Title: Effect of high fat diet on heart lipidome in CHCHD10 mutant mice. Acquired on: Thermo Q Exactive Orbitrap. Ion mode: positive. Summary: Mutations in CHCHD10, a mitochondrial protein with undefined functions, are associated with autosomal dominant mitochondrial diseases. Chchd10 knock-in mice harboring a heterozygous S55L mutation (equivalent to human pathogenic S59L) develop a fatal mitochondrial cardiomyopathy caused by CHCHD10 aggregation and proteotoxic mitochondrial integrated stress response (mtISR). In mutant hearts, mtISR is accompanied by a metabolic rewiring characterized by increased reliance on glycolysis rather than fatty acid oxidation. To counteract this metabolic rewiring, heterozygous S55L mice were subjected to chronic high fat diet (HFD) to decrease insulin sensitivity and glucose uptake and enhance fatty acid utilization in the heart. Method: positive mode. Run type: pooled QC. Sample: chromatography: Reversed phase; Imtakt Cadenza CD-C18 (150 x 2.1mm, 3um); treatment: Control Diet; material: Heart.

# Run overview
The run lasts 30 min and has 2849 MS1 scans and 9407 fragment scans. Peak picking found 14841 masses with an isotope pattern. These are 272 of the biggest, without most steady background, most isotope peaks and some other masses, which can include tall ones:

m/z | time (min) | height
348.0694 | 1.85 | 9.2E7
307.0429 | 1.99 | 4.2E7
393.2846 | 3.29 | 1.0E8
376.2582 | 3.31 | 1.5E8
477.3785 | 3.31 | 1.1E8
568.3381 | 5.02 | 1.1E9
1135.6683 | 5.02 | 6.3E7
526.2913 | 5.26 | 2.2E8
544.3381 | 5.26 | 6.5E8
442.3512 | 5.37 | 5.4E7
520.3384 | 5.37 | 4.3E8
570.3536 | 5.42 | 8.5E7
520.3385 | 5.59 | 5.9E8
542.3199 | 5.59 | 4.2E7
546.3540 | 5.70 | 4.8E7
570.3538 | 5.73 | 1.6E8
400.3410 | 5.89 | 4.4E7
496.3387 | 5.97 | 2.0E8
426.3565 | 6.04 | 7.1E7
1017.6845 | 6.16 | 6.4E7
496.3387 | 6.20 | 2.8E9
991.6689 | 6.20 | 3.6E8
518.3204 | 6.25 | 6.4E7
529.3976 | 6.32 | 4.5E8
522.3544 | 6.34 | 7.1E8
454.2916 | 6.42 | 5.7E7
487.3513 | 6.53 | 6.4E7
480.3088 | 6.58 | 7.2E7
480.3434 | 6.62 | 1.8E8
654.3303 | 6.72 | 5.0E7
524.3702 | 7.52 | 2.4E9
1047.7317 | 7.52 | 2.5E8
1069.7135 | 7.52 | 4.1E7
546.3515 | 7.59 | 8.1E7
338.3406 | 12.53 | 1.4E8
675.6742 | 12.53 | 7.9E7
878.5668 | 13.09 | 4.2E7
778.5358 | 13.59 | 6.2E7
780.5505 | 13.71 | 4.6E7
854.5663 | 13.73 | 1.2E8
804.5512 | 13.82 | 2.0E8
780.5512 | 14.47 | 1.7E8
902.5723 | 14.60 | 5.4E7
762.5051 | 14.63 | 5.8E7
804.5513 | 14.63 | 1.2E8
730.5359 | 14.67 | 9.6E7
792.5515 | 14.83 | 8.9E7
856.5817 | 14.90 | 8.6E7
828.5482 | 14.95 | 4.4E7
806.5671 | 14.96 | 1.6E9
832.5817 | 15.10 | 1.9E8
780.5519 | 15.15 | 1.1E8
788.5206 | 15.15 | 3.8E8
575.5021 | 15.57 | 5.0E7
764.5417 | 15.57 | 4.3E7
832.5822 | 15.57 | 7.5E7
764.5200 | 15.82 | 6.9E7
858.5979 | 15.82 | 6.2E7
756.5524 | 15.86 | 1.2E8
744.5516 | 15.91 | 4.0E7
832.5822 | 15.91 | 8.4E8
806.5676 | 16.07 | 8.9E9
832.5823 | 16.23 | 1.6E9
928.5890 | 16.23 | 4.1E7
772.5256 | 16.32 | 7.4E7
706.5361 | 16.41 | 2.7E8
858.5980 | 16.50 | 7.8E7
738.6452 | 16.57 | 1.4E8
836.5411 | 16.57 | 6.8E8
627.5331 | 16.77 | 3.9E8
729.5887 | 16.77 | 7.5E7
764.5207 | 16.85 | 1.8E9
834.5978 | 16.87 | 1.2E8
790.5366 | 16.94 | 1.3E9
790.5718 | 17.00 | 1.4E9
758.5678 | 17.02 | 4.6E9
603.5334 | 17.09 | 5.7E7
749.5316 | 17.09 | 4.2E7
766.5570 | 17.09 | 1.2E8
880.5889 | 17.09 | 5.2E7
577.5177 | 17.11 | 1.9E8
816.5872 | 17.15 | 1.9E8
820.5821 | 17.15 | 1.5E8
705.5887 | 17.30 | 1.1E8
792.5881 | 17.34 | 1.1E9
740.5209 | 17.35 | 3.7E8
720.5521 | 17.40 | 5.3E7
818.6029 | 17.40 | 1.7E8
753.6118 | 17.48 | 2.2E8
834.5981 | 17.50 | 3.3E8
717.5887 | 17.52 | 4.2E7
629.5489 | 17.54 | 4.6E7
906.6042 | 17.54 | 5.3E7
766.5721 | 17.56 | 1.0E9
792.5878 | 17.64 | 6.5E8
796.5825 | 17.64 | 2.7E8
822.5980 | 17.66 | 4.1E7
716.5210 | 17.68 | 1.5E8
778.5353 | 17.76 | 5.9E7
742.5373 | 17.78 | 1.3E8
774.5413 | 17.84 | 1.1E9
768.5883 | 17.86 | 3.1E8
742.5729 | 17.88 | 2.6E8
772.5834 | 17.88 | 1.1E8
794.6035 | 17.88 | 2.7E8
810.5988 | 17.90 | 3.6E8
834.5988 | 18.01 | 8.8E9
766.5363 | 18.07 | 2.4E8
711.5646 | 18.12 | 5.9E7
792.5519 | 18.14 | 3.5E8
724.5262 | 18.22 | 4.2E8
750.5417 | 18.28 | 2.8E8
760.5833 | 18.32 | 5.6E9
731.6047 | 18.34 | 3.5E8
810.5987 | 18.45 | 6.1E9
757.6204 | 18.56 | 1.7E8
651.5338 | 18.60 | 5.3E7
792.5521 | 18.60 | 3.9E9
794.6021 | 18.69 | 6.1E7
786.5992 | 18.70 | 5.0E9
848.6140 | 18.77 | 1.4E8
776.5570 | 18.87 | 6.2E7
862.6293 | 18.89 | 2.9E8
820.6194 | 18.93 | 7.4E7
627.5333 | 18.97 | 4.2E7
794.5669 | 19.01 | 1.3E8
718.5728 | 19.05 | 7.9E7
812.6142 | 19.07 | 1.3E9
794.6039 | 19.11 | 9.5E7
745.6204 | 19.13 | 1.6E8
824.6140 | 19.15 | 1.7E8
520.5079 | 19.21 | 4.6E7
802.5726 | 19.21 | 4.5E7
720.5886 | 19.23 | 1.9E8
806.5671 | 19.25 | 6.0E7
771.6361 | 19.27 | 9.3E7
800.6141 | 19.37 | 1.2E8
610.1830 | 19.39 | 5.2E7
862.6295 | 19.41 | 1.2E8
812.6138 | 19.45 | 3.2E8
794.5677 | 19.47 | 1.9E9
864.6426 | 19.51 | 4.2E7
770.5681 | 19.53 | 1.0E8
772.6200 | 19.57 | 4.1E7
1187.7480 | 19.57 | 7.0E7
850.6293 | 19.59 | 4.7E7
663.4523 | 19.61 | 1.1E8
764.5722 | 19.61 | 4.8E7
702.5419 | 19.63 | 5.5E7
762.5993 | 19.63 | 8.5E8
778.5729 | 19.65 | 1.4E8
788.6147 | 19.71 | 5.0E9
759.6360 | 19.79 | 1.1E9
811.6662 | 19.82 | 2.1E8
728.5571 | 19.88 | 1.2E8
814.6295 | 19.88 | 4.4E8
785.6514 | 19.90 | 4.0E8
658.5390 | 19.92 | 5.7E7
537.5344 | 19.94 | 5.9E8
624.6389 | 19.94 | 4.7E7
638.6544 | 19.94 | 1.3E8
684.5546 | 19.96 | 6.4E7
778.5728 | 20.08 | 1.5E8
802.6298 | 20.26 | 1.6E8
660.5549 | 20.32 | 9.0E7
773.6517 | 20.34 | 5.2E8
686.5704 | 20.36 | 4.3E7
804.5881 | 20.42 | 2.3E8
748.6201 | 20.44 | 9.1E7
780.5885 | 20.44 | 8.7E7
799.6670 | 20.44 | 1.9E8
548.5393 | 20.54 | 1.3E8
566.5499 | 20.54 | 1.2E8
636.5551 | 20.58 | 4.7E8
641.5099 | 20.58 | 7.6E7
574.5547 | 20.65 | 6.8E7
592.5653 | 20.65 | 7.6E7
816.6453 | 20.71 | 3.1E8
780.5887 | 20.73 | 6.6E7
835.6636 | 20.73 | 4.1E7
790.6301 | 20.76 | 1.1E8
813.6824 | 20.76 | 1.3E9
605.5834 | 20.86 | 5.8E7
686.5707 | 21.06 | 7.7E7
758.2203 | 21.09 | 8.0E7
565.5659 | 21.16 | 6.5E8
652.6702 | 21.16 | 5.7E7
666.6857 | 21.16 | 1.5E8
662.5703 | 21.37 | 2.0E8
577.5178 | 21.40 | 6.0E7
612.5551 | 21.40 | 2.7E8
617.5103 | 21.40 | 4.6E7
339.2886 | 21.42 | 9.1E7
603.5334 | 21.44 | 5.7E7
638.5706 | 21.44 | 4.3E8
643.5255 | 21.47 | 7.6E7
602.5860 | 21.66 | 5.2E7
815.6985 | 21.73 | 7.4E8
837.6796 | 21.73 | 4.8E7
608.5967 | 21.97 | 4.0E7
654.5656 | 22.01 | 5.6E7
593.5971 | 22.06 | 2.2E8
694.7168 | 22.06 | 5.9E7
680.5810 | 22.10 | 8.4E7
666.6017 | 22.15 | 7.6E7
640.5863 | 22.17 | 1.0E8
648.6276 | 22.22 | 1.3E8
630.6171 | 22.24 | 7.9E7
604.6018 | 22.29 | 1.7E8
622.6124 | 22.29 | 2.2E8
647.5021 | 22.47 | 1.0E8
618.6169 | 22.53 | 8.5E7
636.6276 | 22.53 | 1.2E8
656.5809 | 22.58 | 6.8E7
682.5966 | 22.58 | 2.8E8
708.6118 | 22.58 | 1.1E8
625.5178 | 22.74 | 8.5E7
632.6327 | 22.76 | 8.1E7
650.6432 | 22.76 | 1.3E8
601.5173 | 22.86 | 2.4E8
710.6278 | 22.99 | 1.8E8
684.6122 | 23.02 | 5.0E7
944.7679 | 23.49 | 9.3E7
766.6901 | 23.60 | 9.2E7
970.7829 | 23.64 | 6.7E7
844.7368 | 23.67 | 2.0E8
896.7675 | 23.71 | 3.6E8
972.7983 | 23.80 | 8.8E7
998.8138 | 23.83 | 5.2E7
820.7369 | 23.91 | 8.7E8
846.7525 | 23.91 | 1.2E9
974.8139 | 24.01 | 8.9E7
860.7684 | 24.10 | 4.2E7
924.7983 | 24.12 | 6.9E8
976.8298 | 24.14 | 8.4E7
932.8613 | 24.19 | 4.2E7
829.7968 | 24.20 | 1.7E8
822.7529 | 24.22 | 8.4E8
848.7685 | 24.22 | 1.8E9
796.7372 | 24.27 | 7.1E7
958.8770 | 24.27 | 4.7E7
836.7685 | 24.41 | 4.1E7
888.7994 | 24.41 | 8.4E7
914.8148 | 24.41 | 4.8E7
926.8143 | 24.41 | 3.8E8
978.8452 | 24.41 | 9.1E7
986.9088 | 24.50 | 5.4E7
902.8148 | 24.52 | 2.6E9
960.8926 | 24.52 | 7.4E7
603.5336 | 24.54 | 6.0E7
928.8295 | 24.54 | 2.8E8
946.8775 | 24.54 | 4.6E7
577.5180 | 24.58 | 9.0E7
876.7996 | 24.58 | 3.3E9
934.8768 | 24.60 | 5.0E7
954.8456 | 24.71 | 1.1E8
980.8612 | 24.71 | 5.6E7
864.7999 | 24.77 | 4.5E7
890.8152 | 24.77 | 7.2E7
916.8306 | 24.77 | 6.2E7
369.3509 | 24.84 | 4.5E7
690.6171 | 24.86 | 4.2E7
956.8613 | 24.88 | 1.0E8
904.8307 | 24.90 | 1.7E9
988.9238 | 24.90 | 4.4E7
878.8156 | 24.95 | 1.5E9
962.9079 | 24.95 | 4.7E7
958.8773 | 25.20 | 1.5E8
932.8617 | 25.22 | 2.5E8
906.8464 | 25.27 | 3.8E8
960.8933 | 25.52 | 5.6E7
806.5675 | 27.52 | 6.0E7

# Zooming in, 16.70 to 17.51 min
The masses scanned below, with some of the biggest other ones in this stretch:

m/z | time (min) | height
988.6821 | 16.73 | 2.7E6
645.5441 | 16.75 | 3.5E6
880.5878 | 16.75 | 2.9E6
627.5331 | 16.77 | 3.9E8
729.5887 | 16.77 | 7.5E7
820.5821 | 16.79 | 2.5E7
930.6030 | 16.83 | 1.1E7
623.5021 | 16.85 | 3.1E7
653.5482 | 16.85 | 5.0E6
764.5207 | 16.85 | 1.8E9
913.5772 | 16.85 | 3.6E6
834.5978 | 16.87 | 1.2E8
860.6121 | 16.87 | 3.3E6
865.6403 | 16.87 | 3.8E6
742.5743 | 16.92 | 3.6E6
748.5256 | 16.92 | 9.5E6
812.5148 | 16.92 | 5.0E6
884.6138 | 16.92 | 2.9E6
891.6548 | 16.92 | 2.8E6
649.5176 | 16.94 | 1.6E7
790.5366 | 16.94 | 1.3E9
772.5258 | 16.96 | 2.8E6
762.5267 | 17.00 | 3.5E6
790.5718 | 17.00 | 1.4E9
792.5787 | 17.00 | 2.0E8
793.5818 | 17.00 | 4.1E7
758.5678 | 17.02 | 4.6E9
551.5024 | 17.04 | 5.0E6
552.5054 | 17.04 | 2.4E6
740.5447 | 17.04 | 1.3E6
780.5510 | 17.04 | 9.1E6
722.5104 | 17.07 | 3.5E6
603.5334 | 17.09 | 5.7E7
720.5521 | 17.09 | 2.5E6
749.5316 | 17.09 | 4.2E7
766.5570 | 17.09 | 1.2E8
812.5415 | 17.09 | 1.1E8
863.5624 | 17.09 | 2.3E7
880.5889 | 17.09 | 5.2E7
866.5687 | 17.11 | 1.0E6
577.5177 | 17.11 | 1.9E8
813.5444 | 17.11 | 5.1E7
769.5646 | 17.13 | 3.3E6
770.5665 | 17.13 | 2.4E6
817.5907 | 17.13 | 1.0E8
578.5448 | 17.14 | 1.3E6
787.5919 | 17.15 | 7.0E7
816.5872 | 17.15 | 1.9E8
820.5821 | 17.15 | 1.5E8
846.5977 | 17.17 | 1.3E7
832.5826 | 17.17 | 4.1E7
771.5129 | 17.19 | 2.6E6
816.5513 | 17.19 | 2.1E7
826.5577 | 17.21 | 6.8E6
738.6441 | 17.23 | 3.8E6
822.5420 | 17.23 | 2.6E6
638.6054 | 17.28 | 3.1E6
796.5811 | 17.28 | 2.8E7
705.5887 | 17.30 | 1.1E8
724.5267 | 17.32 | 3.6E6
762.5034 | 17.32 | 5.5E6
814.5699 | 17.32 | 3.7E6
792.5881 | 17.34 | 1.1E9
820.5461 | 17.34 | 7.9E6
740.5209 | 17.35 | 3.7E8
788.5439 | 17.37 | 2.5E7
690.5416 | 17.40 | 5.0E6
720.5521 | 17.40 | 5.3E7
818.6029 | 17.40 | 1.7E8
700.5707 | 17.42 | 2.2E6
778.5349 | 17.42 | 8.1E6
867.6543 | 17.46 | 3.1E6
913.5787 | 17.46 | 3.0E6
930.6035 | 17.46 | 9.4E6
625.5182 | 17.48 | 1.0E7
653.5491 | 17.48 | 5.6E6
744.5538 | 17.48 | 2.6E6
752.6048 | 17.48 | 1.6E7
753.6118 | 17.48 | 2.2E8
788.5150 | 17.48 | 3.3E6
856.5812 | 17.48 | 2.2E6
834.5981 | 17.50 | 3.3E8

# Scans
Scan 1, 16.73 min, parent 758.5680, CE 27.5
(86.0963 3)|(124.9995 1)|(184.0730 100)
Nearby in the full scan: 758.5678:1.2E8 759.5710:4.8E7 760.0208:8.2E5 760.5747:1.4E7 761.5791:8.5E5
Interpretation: Lipid PC 34:2 (C42H80NO8P, [M+H]+); chains and positions are not fixed. Confidence 0.99.

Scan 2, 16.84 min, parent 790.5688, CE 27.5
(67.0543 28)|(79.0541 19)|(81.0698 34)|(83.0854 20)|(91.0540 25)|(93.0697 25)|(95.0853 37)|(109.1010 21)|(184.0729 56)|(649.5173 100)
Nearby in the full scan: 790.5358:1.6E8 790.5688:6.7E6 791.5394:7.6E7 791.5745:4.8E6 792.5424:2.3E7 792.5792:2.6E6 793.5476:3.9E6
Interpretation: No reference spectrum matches. No confident formula. Fragments with one fitting formula: 109.1010 C8H13+, 95.0853 C7H11+, 93.0697 C7H9+, 91.0540 C7H7+, 83.0854 C6H11+, 81.0698 C6H9+, 79.0541 C6H7+, 67.0543 C5H7+. The spectrum may be mixed.

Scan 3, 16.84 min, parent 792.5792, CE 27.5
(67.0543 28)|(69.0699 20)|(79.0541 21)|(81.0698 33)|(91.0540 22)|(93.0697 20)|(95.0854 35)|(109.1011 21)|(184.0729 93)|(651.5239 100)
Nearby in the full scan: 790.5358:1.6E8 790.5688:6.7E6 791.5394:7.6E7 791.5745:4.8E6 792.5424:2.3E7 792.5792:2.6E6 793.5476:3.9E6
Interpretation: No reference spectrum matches. No confident formula. Fragments with one fitting formula: 109.1011 C8H13+, 95.0854 C7H11+, 93.0697 C7H9+, 91.0540 C7H7+, 81.0698 C6H9+, 79.0541 C6H7+, 69.0699 C5H9+, 67.0543 C5H7+. The spectrum may be mixed.

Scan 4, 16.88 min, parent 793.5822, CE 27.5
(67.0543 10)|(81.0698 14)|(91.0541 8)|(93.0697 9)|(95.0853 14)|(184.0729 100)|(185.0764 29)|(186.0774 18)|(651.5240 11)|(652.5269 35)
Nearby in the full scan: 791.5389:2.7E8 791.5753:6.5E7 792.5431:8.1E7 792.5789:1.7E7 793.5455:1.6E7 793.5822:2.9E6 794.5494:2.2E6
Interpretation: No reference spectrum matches. No confident formula. Fragments with one fitting formula: 95.0853 C7H11+, 93.0697 C7H9+, 91.0541 C7H7+, 81.0698 C6H9+, 67.0543 C5H7+. The spectrum may be mixed.

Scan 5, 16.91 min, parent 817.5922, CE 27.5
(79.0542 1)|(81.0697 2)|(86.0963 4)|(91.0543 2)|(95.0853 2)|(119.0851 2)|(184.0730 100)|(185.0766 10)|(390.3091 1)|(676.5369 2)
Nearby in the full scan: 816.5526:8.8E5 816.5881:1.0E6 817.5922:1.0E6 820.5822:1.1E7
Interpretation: Ion formula probably C48H83NO7P+. Confidence 0.85. Class: Glycerophospholipids. The selected precursor is its M+1 isotope peak.

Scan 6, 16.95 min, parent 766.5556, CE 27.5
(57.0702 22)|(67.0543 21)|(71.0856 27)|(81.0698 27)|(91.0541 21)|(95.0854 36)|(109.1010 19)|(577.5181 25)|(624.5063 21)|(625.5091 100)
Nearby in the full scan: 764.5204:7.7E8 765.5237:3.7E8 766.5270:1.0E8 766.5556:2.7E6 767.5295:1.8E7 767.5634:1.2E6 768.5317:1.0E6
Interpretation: Ion formula probably C40H81NO10P+. Confidence 0.59. The spectrum may be mixed.
Assigned peaks:
  577.5181: C37H69O4+
  109.1010: C8H13+
  95.0854: C7H11+
  91.0541: C7H7+
  81.0698: C6H9+
  71.0856: C5H11+
  67.0543: C5H7+
  57.0702: C4H9+

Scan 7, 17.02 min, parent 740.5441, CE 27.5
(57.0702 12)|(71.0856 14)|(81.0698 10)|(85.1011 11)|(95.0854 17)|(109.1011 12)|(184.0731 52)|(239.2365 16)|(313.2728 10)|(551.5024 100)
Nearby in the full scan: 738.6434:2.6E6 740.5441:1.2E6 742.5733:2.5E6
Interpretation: Level 3: PG 32:0 | C38H75O10P | [M+NH4]+.
Assigned peaks:
  551.5024: C35H67O4+
  313.2728: C19H37O3+
  239.2365: C16H31O+
  109.1011: C8H13+
  95.0854: C7H11+
  85.1011: C6H13+
  81.0698: C6H9+
  71.0856: C5H11+
  57.0702: C4H9+

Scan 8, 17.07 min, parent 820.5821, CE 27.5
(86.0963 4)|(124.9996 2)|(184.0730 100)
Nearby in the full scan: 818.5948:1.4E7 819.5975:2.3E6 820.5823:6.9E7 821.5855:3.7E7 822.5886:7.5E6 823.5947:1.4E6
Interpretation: Likely formula C47H82NO8P ([M+H]+, ion C47H83NO8P+). Confidence 0.96. Class: Glycerophospholipids.
Assigned peaks:
  86.0963: C5H12N+

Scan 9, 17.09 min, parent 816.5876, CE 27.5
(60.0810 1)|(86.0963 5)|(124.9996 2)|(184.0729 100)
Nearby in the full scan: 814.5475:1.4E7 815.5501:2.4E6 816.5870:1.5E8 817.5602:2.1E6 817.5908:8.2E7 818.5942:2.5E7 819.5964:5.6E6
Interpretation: Likely formula C48H82NO7P ([M+H]+, ion C48H83NO7P+). Confidence 0.94. Class: Glycerophospholipids.
Assigned peaks:
  86.0963: C5H12N+

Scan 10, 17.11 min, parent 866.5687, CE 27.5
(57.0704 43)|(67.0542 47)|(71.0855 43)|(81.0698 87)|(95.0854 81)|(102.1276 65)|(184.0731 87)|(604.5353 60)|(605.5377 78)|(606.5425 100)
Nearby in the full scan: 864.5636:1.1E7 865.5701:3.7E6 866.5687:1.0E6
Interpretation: Level 4: C51H81NO8P+.
Assigned peaks:
  606.5425: C38H72NO4+
  605.5377: C38H71NO4+•
  102.1276: C6H16N+
  95.0854: C7H11+
  81.0698: C6H9+
  71.0855: C5H11+
  67.0542: C5H7+
  57.0704: C4H9+

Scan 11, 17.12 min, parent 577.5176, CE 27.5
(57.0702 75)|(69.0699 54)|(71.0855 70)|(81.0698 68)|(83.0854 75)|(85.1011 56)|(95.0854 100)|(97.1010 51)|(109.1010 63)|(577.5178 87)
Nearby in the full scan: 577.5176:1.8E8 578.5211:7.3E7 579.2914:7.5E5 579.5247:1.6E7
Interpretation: The ion is C37H69O4+. Confidence 1.00. Class: Glycerolipids.
Assigned peaks:
  577.5178: precursor
  109.1010: C8H13+
  97.1010: C7H13+
  95.0854: C7H11+
  85.1011: C6H13+
  83.0854: C6H11+
  81.0698: C6H9+
  71.0855: C5H11+
  69.0699: C5H9+
  57.0702: C4H9+

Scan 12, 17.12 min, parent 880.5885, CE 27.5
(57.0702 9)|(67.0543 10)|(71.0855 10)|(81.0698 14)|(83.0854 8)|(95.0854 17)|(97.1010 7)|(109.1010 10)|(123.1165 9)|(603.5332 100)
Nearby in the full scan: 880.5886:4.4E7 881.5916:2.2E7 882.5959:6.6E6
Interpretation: Level 3: PI 36:2 | C45H83O13P | [M+NH4]+.
Assigned peaks:
  603.5332: C39H71O4+
  123.1165: C9H15+
  109.1010: C8H13+
  97.1010: C7H13+
  95.0854: C7H11+
  83.0854: C6H11+
  81.0698: C6H9+
  71.0855: C5H11+
  67.0543: C5H7+
  57.0702: C4H9+

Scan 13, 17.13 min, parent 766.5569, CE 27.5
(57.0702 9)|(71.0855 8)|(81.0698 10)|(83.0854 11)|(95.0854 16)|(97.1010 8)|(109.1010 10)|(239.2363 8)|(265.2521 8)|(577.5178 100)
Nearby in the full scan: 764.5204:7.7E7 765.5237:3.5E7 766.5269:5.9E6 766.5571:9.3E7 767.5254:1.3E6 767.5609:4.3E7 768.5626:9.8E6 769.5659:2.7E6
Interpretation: Level 3: PG 34:1 | C40H77O10P | [M+NH4]+.
Assigned peaks:
  577.5178: C37H69O4+
  265.2521: C18H33O+
  239.2363: C16H31O+
  109.1010: C8H13+
  97.1010: C7H13+
  95.0854: C7H11+
  83.0854: C6H11+
  81.0698: C6H9+
  71.0855: C5H11+
  57.0702: C4H9+

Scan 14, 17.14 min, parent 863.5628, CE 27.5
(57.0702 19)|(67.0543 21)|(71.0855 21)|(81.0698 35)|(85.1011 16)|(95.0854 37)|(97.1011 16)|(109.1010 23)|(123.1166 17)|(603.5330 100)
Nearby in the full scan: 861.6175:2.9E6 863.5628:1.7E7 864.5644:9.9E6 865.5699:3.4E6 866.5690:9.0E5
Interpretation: Appears at about the same time as scan 12, and the two masses fit one molecule, C45H83O13P, as [M+NH4]+ there and [M+H]+ here. That would make the ion C45H84O13P+.
Assigned peaks:
  603.5330: C39H71O4+
  123.1166: C9H15+
  109.1010: C8H13+
  97.1011: C7H13+
  95.0854: C7H11+
  85.1011: C6H13+
  81.0698: C6H9+
  71.0855: C5H11+
  67.0543: C5H7+
  57.0702: C4H9+

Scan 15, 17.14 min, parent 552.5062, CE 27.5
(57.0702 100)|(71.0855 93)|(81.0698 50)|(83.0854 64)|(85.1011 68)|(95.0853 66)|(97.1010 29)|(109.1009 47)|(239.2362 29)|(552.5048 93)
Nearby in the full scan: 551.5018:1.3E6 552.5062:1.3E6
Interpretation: Ion formula probably C35H67O4+.

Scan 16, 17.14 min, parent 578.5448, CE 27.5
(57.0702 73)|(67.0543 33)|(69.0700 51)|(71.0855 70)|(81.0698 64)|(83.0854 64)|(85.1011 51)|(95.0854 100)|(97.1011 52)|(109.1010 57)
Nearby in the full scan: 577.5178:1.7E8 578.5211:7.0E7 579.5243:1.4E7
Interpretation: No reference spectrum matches. No confident formula. Fragments with one fitting formula: 109.1010 C8H13+, 97.1011 C7H13+, 95.0854 C7H11+, 85.1011 C6H13+, 83.0854 C6H11+, 81.0698 C6H9+, 71.0855 C5H11+, 69.0700 C5H9+, 67.0543 C5H7+, 57.0702 C4H9+. The spectrum may be mixed.

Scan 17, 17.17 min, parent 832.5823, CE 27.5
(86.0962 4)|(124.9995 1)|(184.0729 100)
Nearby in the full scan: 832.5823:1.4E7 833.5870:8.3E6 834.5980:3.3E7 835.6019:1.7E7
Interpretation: Likely formula C48H82NO8P ([M+H]+, ion C48H83NO8P+). Confidence 0.99. Class: Glycerophospholipids.
Assigned peaks:
  86.0962: C5H12N+

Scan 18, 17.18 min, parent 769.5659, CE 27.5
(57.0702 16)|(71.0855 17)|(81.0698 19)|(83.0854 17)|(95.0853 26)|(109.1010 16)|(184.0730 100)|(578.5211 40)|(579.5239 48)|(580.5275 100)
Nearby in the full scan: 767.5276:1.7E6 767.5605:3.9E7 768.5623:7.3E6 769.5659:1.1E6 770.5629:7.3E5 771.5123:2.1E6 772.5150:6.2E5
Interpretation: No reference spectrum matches. No confident formula. Fragments with one fitting formula: 109.1010 C8H13+, 95.0853 C7H11+, 83.0854 C6H11+, 81.0698 C6H9+, 71.0855 C5H11+, 57.0702 C4H9+.

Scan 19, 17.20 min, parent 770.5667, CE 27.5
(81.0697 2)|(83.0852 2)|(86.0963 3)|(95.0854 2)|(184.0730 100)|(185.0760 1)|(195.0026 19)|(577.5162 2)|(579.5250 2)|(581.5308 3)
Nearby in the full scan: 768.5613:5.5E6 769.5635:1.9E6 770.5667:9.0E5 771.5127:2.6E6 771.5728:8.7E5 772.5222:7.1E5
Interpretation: Ion formula probably C43H81NO8P+. Confidence 0.83.

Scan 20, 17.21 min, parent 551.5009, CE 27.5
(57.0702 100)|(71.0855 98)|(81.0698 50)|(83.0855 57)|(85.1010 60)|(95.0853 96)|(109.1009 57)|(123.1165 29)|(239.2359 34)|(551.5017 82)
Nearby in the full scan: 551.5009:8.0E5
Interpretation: The ion is C35H67O4+. Confidence 1.00. Class: Glycerolipids.
Assigned peaks:
  551.5017: precursor
  239.2359: C16H31O+
  123.1165: C9H15+
  109.1009: C8H13+
  95.0853: C7H11+
  85.1010: C6H13+
  83.0855: C6H11+
  81.0698: C6H9+
  71.0855: C5H11+
  57.0702: C4H9+

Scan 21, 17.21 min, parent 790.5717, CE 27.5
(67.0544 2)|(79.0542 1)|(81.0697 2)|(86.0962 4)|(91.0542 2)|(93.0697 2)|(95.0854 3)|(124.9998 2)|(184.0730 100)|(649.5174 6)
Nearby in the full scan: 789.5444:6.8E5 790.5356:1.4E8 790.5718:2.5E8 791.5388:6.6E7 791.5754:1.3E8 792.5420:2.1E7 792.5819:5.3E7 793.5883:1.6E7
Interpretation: ether phosphatidylcholine; PC O-38:7; C46H80NO7P; [M+H]+.

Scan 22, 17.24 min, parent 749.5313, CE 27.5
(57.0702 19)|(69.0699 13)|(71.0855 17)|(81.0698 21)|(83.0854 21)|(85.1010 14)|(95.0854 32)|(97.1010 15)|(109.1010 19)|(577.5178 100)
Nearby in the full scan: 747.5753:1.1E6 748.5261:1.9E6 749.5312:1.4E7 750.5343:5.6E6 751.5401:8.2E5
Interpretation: Elutes with scan 13, and the two masses fit one molecule, C40H77O10P, as [M+NH4]+ there and [M+H]+ here. The ion is then C40H78O10P+.
Assigned peaks:
  577.5178: C37H69O4+
  109.1010: C8H13+
  97.1010: C7H13+
  95.0854: C7H11+
  85.1010: C6H13+
  83.0854: C6H11+
  81.0698: C6H9+
  71.0855: C5H11+
  69.0699: C5H9+
  57.0702: C4H9+

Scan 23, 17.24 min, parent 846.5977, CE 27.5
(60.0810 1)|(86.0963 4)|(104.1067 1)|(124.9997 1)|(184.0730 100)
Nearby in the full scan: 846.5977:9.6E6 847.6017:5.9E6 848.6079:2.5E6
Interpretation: Ion formula probably C49H85NO8P+. Confidence 0.82. Class: Glycerophospholipids.
Assigned peaks:
  86.0963: C5H12N+

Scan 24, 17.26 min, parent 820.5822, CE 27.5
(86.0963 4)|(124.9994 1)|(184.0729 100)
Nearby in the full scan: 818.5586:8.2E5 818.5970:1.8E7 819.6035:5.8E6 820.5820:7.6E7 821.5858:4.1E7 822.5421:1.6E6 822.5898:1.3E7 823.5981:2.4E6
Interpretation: Likely formula C47H82NO8P ([M+H]+, ion C47H83NO8P+). Confidence 0.96. Class: Glycerophospholipids.
Assigned peaks:
  86.0963: C5H12N+

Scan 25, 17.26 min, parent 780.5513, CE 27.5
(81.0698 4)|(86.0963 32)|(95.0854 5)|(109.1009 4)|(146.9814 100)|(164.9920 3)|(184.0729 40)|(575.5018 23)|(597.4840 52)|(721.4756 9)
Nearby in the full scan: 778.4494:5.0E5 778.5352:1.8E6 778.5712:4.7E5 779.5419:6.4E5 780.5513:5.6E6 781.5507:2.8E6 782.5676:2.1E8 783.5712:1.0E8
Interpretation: Likely formula C42H80NO8P ([M+Na]+, ion C42H80NNaO8P+). Confidence 0.98. Class: Glycerophospholipids.
Assigned peaks:
  721.4756: C39H71NaO8P+ (C3H9N lost)
  146.9814: C2H5NaO4P+
  95.0854: C7H11+
  86.0963: C5H12N+
  81.0698: C6H9+

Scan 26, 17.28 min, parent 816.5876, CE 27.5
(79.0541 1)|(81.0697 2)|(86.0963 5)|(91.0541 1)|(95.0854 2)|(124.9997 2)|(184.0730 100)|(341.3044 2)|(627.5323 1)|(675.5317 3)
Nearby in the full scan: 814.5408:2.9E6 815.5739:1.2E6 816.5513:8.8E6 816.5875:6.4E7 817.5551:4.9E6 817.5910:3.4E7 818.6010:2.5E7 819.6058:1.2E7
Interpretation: Level 3: PC O-40:8 | C48H82NO7P | [M+H]+.
Assigned peaks:
  86.0963: C5H12N+

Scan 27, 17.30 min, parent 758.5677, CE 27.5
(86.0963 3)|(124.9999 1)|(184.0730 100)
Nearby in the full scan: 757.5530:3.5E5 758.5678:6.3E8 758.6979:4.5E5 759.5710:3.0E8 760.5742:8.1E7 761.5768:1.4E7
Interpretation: Lipid PC 34:2 (C42H80NO8P, [M+H]+); chains and positions are not fixed. Confidence 0.99.

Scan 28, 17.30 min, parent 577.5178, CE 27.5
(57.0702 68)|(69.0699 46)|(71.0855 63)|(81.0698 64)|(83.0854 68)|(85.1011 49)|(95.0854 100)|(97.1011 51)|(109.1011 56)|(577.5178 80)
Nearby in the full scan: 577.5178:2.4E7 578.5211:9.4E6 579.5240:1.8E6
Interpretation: Comes out with scan 13, which has this ion among its fragments, so it may be a piece formed before the scan. Without that clue: The ion is C37H69O4+. Confidence 1.00. Class: Glycerolipids.
Assigned peaks:
  577.5178: precursor
  109.1011: C8H13+
  97.1011: C7H13+
  95.0854: C7H11+
  85.1011: C6H13+
  83.0854: C6H11+
  81.0698: C6H9+
  71.0855: C5H11+
  69.0699: C5H9+
  57.0702: C4H9+

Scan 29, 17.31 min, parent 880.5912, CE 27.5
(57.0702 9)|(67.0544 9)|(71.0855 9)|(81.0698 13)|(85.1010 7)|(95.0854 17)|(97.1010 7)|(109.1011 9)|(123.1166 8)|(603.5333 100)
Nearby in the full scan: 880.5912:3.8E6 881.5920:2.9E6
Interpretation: [M+NH4]+ of PI 36:2, C45H83O13P (rule-based lipid annotation).
Assigned peaks:
  603.5333: C39H71O4+
  123.1166: C9H15+
  109.1011: C8H13+
  97.1010: C7H13+
  95.0854: C7H11+
  85.1010: C6H13+
  81.0698: C6H9+
  71.0855: C5H11+
  67.0544: C5H7+
  57.0702: C4H9+

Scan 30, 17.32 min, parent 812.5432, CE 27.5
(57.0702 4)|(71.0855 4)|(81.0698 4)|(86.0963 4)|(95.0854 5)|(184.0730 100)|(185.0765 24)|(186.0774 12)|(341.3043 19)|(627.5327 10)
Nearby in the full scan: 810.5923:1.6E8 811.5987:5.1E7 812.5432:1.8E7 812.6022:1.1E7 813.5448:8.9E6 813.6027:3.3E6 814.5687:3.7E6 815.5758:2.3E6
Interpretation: Lipid PS 38:4 (C44H78NO10P, [M+H]+); chains and positions are not fixed. Confidence 0.92.
Assigned peaks:
  627.5327: C41H71O4+
  341.3043: C21H41O3+
  95.0854: C7H11+
  86.0963: C5H12N+

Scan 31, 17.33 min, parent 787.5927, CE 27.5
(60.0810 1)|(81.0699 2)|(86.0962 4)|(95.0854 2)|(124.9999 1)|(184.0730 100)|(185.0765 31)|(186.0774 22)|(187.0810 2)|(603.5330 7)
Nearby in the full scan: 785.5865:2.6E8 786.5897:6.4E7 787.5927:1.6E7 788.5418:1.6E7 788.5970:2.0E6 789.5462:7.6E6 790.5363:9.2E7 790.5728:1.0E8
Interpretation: Ion formula probably C43H84N2O8P+. Another ion of the same compound would help confirm this. Confidence 0.52.
Assigned peaks:
  603.5330: C39H71O4+

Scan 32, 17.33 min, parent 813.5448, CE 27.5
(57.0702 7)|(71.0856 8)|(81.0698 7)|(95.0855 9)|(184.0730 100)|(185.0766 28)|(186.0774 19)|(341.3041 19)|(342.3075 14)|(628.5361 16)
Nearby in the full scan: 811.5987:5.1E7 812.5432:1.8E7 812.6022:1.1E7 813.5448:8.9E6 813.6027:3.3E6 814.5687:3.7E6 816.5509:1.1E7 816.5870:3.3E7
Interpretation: Likely the lipid PS 38:4 (C44H78NO10P, [M+H]+). The selected precursor is its M+1 isotope peak. Confidence 0.87.

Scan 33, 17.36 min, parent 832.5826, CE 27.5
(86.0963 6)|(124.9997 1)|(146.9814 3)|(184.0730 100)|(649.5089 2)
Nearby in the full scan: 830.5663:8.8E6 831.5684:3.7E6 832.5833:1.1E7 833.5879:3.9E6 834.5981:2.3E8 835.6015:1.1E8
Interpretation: Likely formula C48H82NO8P ([M+H]+, ion C48H83NO8P+). Confidence 0.99. Class: Glycerophospholipids.
Assigned peaks:
  86.0963: C5H12N+

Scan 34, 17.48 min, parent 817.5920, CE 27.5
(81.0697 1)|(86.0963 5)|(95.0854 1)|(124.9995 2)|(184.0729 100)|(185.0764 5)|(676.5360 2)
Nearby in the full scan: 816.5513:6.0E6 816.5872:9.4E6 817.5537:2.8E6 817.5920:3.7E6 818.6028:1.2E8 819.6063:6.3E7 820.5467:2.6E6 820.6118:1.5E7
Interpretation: Likely the lipid PC O-40:8 (C48H82NO7P, [M+H]+). The selected precursor is its M+1 isotope peak. Confidence 0.87.

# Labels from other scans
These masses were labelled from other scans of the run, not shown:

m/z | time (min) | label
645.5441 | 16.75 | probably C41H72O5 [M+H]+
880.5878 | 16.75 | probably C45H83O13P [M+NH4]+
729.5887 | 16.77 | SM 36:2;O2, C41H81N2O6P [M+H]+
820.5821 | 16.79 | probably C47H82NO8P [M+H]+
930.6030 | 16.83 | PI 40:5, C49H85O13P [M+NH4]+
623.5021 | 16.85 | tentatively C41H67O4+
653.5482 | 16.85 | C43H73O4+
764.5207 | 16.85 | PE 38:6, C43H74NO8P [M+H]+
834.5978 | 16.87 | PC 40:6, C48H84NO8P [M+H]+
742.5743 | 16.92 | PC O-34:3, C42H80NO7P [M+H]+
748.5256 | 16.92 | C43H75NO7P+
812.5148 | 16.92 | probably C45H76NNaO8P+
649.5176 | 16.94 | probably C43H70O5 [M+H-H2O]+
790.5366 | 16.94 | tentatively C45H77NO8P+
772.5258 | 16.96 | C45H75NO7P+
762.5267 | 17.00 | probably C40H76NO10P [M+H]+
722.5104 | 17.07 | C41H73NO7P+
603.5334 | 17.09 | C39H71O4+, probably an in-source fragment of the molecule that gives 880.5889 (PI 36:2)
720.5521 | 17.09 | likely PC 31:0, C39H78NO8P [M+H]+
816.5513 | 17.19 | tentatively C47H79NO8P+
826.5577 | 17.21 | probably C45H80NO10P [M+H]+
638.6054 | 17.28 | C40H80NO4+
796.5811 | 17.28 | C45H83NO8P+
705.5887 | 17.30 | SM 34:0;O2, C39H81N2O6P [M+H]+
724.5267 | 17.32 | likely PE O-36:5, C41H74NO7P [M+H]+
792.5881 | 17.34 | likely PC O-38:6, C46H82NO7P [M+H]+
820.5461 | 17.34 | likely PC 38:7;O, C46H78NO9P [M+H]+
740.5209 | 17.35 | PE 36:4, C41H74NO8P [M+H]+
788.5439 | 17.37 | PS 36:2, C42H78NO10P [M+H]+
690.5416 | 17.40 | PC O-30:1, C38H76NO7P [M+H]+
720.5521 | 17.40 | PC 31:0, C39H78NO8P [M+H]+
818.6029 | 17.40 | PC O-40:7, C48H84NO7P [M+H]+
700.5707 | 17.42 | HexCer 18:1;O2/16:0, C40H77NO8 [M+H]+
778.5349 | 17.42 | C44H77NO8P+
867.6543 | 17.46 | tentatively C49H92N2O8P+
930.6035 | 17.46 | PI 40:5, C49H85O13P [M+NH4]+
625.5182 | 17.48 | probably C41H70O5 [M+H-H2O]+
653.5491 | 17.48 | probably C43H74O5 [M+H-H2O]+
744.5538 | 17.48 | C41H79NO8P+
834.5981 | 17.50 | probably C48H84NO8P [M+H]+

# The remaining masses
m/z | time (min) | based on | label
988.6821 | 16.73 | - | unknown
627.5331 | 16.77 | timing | probably [M+H-H2O]+ of the molecule that gives 645.5441 (C41H72O5)
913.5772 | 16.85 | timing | probably [M+H]+ of the molecule that gives 930.6030 (PI 40:5)
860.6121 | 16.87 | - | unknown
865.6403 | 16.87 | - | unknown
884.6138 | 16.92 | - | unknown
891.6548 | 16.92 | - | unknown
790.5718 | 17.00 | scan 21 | PC O-38:7, C46H80NO7P [M+H]+
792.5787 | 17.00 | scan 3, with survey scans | probably an isotope peak of 790.5718
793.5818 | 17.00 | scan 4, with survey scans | probably an isotope peak of 790.5718
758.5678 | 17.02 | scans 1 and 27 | PC 34:2, C42H80NO8P [M+H]+
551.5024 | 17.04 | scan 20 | C35H67O4+
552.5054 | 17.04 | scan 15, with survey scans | probably an isotope peak of 551.5024
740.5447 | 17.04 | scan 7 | PG 32:0 or its isomer BMP, C38H75O10P [M+NH4]+
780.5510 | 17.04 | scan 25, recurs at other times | probably C42H80NO8P [M+Na]+ (perhaps background, or a peak's tail)
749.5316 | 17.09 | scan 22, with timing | probably [M+H]+ of the molecule that gives 766.5570 (PG 34:1 or its isomer BMP)
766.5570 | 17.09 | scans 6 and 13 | PG 34:1 or its isomer BMP, C40H77O10P [M+NH4]+
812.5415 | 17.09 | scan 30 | PS 38:4, C44H78NO10P [M+H]+
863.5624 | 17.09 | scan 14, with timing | probably [M+H]+ of the molecule that gives 880.5889 (PI 36:2)
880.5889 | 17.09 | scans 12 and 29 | PI 36:2, C45H83O13P [M+NH4]+
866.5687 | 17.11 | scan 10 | C51H81NO8P+
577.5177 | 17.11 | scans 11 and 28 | C37H69O4+
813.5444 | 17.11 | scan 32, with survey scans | probably an isotope peak of 812.5415
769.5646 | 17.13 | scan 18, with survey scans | probably an isotope peak of 766.5570
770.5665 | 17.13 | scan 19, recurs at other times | tentatively C43H81NO8P+ (perhaps background, or a peak's tail)
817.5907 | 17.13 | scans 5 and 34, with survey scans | probably an isotope peak of 816.5872
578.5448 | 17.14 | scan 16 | unknown
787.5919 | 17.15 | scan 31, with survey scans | probably an isotope peak of 784.5828, and not the ion that its scan alone suggests
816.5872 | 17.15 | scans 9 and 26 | PC O-40:8, C48H82NO7P [M+H]+
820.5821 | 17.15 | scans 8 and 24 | probably C47H82NO8P [M+H]+
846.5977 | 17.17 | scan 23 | tentatively C49H85NO8P+
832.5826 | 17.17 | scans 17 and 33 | probably C48H82NO8P [M+H]+
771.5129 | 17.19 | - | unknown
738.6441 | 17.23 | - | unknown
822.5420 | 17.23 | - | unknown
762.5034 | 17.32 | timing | probably [M+Na]+ of the molecule that gives 740.5209 (PE 36:4)
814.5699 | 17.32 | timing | probably [M+Na]+ of the molecule that gives 792.5881 (likely PC O-38:6)
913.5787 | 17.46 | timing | probably [M+H]+ of the molecule that gives 930.6035 (PI 40:5)
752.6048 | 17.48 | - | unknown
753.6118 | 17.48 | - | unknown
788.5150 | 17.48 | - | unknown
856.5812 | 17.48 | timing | probably [M+Na]+ of the molecule that gives 834.5981 (C48H84NO8P)

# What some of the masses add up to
- At 16.75 min, 2 masses probably come from one molecule, C41H72O5: 645.5441 [M+H]+ and 627.5331 [M+H-H2O]+.
- At 16.83 min, 2 masses probably come from one molecule, PI 40:5 (C49H85O13P): 930.6030 [M+NH4]+ and 913.5772 [M+H]+.
- At 17.09 min, 2 masses probably come from one molecule, PG 34:1 or its isomer BMP (C40H77O10P): 766.5570 [M+NH4]+ and 749.5316 [M+H]+.
- At 17.09 min, 3 masses probably come from one molecule, PI 36:2 (C45H83O13P): 880.5889 [M+NH4]+, 863.5624 [M+H]+ and 603.5334 fragment.
- At 17.34 min, 2 masses probably come from one molecule, likely PC O-38:6 (C46H82NO7P): 792.5881 [M+H]+ and 814.5699 [M+Na]+.
- At 17.35 min, 2 masses probably come from one molecule, PE 36:4 (C41H74NO8P): 740.5209 [M+H]+ and 762.5034 [M+Na]+.
- At 17.46 min, 2 masses probably come from one molecule, PI 40:5 (C49H85O13P): 930.6035 [M+NH4]+ and 913.5787 [M+H]+.
- At 17.50 min, 2 masses probably come from one molecule, C48H84NO8P: 834.5981 [M+H]+ and 856.5812 [M+Na]+.